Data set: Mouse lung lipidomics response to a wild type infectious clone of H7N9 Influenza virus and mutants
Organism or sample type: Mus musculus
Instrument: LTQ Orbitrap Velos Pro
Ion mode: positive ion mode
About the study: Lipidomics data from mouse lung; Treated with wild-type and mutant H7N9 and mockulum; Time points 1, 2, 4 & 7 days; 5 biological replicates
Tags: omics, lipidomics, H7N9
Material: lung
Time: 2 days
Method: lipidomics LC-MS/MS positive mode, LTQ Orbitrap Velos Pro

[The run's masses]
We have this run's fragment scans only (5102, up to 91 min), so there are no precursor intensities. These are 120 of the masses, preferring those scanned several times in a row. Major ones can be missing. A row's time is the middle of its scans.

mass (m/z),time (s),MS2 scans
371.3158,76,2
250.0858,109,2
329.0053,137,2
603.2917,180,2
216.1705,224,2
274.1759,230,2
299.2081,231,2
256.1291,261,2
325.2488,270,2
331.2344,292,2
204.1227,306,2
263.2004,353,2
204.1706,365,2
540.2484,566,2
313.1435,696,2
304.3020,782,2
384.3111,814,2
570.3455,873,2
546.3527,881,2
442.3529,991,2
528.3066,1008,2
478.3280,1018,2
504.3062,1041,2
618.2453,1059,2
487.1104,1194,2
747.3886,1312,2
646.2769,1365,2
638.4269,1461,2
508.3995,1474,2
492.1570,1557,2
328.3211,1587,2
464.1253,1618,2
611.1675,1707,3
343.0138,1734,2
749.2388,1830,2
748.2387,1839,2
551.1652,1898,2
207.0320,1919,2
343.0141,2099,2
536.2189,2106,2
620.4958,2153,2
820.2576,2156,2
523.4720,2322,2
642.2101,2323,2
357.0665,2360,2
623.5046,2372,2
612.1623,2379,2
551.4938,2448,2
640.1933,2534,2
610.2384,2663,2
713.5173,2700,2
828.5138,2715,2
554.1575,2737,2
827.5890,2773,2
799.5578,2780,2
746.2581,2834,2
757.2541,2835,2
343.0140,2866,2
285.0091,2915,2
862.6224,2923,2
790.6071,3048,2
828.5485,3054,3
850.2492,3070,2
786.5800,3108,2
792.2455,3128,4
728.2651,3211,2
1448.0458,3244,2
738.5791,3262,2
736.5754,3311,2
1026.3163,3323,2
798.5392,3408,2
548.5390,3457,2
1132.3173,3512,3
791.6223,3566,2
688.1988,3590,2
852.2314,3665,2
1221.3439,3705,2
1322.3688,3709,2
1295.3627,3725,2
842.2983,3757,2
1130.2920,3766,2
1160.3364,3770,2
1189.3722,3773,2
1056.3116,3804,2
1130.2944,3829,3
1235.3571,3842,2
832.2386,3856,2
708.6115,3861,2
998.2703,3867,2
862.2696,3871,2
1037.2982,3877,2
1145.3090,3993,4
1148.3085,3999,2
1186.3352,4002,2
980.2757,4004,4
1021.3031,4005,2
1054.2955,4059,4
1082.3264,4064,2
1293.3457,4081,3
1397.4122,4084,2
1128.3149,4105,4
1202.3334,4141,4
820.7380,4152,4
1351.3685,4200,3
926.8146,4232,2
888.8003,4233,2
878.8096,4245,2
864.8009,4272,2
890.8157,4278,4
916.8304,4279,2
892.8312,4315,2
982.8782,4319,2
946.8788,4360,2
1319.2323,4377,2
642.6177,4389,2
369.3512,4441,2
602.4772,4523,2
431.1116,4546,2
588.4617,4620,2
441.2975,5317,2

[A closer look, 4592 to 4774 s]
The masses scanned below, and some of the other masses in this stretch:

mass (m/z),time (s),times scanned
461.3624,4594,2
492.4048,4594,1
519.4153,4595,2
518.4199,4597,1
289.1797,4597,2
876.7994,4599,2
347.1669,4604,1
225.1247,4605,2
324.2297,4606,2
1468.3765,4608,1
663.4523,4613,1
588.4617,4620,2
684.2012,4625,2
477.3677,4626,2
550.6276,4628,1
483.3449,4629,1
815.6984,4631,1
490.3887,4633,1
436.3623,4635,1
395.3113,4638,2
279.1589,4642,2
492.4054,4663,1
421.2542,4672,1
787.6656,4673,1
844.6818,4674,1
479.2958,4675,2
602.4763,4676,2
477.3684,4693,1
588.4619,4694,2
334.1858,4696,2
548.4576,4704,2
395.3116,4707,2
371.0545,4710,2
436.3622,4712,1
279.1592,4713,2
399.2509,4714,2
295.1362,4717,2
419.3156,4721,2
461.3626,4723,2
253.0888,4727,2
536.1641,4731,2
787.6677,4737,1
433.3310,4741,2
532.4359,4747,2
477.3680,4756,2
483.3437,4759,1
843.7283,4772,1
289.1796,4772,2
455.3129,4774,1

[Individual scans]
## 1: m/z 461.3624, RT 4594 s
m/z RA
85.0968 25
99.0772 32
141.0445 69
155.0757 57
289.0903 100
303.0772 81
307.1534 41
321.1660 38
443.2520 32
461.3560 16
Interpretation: Ion formula C29H49O4+; adduct and structure open. A better scan would help confirm this. Some main peaks are unassigned, so the spectrum may be mixed.

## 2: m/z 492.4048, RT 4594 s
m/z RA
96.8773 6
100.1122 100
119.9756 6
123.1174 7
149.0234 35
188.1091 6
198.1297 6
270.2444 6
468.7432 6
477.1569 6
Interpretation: By mass alone: 123.1174 C9H15+, 100.1122 C6H14N+.

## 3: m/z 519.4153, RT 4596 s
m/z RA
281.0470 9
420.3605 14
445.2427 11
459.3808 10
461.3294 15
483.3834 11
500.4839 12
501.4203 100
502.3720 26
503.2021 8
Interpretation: Ion formula probably C31H55N2O4+. A better scan would help confirm this.

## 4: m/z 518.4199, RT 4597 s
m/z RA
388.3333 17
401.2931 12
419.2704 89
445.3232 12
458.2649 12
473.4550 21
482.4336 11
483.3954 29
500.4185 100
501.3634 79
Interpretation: Ion formula probably C32H56NO4+. Some main peaks are unassigned, so the spectrum may be mixed.

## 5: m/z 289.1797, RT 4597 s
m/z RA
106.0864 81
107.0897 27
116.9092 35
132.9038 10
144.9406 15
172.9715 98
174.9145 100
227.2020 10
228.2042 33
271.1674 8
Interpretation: Ion formula probably C18H25O3+. This spectrum alone may not be enough to confirm it. Some main peaks are unassigned, so the spectrum may be mixed.

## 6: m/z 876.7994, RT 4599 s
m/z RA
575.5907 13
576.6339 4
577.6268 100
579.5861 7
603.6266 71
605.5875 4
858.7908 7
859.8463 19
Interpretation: Ion formula C55H106NO6+; adduct and structure open. A better scan would help confirm this.

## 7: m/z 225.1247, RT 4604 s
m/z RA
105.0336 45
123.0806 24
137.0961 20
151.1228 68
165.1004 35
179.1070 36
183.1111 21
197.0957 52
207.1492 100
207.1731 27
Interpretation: By mass alone: 151.1228 C9H15N2+, 137.0961 C9H13O+, 123.0806 C8H11O+.

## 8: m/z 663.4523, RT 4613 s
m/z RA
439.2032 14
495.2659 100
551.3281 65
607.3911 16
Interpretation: Likely Tris(2,4-di-tert-butylphenyl)phosphate, CC(C)(C)c1ccc(OP(=O)(Oc2ccc(C(C)(C)C)cc2C(C)(C)C)Oc2ccc(C(C)(C)C)cc2C(C)(C)C)c(C(C)(C)C)c1 (C42H63O4P, [M+H]+). Estimated probability 0.80.
Candidates for C42H63O4P [M+H]+, with the chance of each:
  Tris(2,4-di-tert-butylphenyl)phosphate, CC(C)(C)c1ccc(OP(=O)(Oc2ccc(C(C)(C)C)cc2C(C)(C)C)Oc2ccc(C(C)(C)C)cc2C(C)(C)C)c(C(C)(C)C)c1 0.80
  tris(3,5-ditert-butylphenyl) phosphate, CC(C)(C)c1cc(OP(=O)(Oc2cc(C(C)(C)C)cc(C(C)(C)C)c2)Oc2cc(C(C)(C)C)cc(C(C)(C)C)c2)cc(C(C)(C)C)c1 0.04
  none of these 0.16
Annotated peaks:
  439.2032: C26H32O4P+
  495.2659: C30H40O4P+
  551.3281: C34H48O4P+
  607.3911: C38H56O4P+ loss of C4H8

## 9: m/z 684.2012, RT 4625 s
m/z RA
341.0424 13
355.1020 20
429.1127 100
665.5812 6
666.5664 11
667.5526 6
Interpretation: Reads as siloxane background ion. A better scan would help confirm this. Estimated probability 0.93.

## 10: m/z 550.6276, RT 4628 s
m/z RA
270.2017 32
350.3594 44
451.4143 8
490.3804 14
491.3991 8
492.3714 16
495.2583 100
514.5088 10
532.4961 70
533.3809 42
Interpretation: Ion formula probably C38H80N+.

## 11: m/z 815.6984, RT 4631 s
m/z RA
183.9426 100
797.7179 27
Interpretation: Ion formula probably C47H96N2O6P+. Some main peaks are unassigned, so the spectrum may be mixed.

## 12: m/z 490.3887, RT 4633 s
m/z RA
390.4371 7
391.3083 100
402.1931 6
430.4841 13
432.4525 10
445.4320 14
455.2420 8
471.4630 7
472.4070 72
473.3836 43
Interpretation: Ion formula probably C30H52NO4+.

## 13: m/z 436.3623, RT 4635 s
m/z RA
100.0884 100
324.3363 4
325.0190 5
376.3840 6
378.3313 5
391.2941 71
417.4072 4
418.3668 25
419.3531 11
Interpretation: Ranked ion formulas (unconfirmed): C23H50NO6+ 0.15.

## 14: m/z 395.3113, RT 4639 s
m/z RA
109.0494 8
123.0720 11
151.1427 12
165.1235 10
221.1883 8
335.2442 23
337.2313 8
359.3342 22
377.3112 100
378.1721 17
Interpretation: Losses from the precursor: HCl to 359.3342. By mass alone: 165.1235 C6H17N2O3+, 109.0494 C3H9O4+.

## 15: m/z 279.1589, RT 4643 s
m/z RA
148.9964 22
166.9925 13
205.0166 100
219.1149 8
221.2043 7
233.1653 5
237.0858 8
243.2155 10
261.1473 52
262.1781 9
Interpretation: Ion formula probably C16H23O4+. Some main peaks are unassigned, so the spectrum may be mixed.

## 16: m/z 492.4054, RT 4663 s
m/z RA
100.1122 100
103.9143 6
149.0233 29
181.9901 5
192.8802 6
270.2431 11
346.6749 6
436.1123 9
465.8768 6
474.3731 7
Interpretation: Ranked ion formulas (unconfirmed): C30H54NO4+ 0.15. By mass alone: 100.1122 C6H14N+.

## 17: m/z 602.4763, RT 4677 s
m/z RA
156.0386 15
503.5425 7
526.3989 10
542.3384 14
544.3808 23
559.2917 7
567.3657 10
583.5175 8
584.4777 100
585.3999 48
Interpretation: Ion formula probably C37H64NO5+. A better scan would help confirm this. Some main peaks are unassigned, so the spectrum may be mixed.

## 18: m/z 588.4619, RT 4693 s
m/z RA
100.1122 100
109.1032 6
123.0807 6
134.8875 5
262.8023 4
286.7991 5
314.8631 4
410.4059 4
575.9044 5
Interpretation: Ranked ion formulas (unconfirmed): C36H62NO5+ 0.47. By mass alone: 123.0807 C8H11O+, 100.1122 C6H14N+.

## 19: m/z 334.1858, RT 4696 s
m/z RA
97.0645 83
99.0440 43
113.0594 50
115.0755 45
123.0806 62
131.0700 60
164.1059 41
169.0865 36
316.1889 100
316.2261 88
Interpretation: Ion formula probably C15H28NO7+. This spectrum alone may not be enough to confirm it.

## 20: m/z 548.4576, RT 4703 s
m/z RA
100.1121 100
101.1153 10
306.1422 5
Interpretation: Ranked ion formulas (unconfirmed): C34H63NO2P+ 0.14. By mass alone: 100.1121 C6H14N+.

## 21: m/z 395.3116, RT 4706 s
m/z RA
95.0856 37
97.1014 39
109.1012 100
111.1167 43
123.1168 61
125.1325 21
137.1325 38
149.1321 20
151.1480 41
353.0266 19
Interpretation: By mass alone: 151.1480 C11H19+, 149.1321 C11H17+, 137.1325 C10H17+, 125.1325 C9H17+, 123.1168 C9H15+, 111.1167 C8H15+, 109.1012 C8H13+, 97.1014 C7H13+, 95.0856 C7H11+.

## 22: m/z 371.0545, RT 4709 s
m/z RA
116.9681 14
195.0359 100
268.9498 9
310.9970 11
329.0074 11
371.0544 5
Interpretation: Reads as metal adduct ion. Estimated probability 0.78.

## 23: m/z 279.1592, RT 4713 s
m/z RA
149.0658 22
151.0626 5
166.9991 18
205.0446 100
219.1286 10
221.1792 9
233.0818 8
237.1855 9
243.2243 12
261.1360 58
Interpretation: Ion formula probably C16H23O4+. A better scan would help confirm this. Some main peaks are unassigned, so the spectrum may be mixed.

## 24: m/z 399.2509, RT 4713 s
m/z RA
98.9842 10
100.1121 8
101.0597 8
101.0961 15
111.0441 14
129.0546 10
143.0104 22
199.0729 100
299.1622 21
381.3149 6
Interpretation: [M+H]+ of C18H39O7P; probably Tri(butoxyethyl)phosphate, CCCCOCCOP(=O)(OCCOCCCC)OCCOCCCC or a near isomer. Estimated probability 0.87.
Candidates for C18H39O7P [M+H]+, with the chance of each:
  Tri(butoxyethyl)phosphate, CCCCOCCOP(=O)(OCCOCCCC)OCCOCCCC 0.44
  none of these 0.56
Annotated peaks:
  98.9842: H4O4P+
  101.0597: C5H9O2+
  101.0961: C6H13O+
  111.0441: C6H7O2+
  129.0546: C6H9O3+
  143.0104: C2H8O5P+
  199.0729: C6H16O5P+
  299.1622: C12H28O6P+

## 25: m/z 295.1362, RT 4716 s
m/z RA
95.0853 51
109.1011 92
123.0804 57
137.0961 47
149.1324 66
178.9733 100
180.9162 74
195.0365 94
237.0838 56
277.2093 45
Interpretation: Reads as siloxane background ion. A better scan would help confirm this. Estimated probability 0.93.

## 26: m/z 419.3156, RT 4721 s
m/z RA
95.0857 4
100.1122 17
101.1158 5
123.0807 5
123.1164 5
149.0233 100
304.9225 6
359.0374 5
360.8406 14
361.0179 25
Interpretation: By mass alone: 123.0807 C8H11O+, 100.1122 C6H14N+.

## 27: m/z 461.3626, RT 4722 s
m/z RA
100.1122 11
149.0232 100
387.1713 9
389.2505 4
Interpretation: Ion formula probably C29H49O4+. This spectrum alone may not be enough to confirm it. Estimated probability 0.63.
Annotated peaks:
  149.0232: C8H5O3+

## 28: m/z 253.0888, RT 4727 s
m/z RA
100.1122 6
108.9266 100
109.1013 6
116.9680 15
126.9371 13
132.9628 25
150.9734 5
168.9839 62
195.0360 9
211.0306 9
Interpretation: By mass alone: 109.1013 C8H13+.

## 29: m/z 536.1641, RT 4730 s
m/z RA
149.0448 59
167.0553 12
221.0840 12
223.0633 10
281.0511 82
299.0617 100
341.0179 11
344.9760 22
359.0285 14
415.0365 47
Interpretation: No confident match or formula.

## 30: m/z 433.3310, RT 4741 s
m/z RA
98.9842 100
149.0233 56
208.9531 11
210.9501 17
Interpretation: Ion formula probably C27H45O4+. Some main peaks are unassigned, so the spectrum may be mixed.

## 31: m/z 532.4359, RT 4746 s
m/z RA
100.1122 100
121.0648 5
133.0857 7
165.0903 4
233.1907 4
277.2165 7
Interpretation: Ranked ion formulas (unconfirmed): C33H58NO4+ 0.85. Assuming C33H58NO4+: fragment formulas: 277.2165 C18H29O2+, 233.1907 C16H25O+, 165.0903 C10H13O2+, 121.0648 C8H9O+, 100.1122 C6H14N+.

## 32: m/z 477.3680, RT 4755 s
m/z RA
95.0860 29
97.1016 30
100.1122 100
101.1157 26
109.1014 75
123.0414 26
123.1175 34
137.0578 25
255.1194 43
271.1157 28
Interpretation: By mass alone: 123.1175 C9H15+, 109.1014 C8H13+, 100.1122 C6H14N+, 97.1016 C7H13+, 95.0860 C7H11+.

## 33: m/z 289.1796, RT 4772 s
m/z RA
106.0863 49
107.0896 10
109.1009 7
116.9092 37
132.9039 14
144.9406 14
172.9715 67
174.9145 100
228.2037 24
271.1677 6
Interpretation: By mass alone: 109.1009 C8H13+.

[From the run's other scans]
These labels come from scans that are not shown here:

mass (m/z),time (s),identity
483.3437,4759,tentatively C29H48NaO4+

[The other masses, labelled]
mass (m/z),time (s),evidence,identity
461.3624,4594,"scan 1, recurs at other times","probably C29H49O4+ (the spectrum may be mixed) (perhaps background, or a peak's tail)"
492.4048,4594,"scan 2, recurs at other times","unknown (perhaps background, or a peak's tail)"
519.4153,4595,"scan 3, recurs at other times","tentatively C31H55N2O4+ (perhaps background, or a peak's tail)"
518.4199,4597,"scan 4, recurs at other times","tentatively C32H56NO4+ (the spectrum may be mixed) (perhaps background, or a peak's tail)"
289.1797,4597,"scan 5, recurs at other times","tentatively C18H25O3+ (the spectrum may be mixed) (perhaps background, or a peak's tail)"
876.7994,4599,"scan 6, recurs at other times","probably C55H106NO6+ (perhaps background, or a peak's tail)"
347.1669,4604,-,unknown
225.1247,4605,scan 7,unknown
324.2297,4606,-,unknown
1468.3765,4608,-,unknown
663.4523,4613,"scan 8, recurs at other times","likely Tris(2,4-di-tert-butylphenyl)phosphate, C42H63O4P [M+H]+, usually a lab contaminant (perhaps background, or a peak's tail)"
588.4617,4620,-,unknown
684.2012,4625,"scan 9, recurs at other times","probably a siloxane background ion (perhaps background, or a peak's tail)"
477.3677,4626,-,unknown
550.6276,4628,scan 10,tentatively C38H80N+
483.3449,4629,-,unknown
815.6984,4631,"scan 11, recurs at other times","tentatively C47H96N2O6P+ (the spectrum may be mixed) (perhaps background, or a peak's tail)"
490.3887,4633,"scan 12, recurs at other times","tentatively C30H52NO4+ (perhaps background, or a peak's tail)"
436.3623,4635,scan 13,unknown
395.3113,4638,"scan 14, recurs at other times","unknown (perhaps background, or a peak's tail)"
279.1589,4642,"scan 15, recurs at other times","tentatively C16H23O4+ (the spectrum may be mixed) (perhaps background, or a peak's tail)"
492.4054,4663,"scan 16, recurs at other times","unknown (perhaps background, or a peak's tail)"
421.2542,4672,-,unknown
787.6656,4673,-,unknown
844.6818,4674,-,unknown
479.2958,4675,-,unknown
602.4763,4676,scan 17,tentatively C37H64NO5+ (the spectrum may be mixed)
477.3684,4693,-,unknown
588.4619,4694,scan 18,unknown
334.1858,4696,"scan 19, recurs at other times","tentatively C15H28NO7+ (perhaps background, or a peak's tail)"
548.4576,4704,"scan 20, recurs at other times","unknown (perhaps background, or a peak's tail)"
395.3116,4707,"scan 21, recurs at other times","unknown (perhaps background, or a peak's tail)"
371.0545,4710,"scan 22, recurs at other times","probably a metal adduct ion (perhaps background, or a peak's tail)"
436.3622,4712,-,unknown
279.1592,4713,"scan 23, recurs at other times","tentatively C16H23O4+ (the spectrum may be mixed) (perhaps background, or a peak's tail)"
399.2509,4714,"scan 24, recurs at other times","likely Tri(butoxyethyl)phosphate or an isomer, C18H39O7P [M+H]+, usually a lab contaminant (perhaps background, or a peak's tail)"
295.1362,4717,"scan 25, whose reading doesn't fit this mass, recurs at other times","unknown (perhaps background, or a peak's tail)"
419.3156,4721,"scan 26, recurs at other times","unknown (perhaps background, or a peak's tail)"
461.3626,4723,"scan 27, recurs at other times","tentatively C29H49O4+ (perhaps background, or a peak's tail)"
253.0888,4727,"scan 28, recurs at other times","unknown (perhaps background, or a peak's tail)"
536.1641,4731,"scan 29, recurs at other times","unknown (perhaps background, or a peak's tail)"
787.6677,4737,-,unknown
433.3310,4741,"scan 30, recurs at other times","tentatively C27H45O4+ (the spectrum may be mixed) (perhaps background, or a peak's tail)"
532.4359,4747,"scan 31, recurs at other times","unknown (perhaps background, or a peak's tail)"
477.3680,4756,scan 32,unknown
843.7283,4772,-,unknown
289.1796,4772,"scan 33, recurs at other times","unknown (perhaps background, or a peak's tail)"
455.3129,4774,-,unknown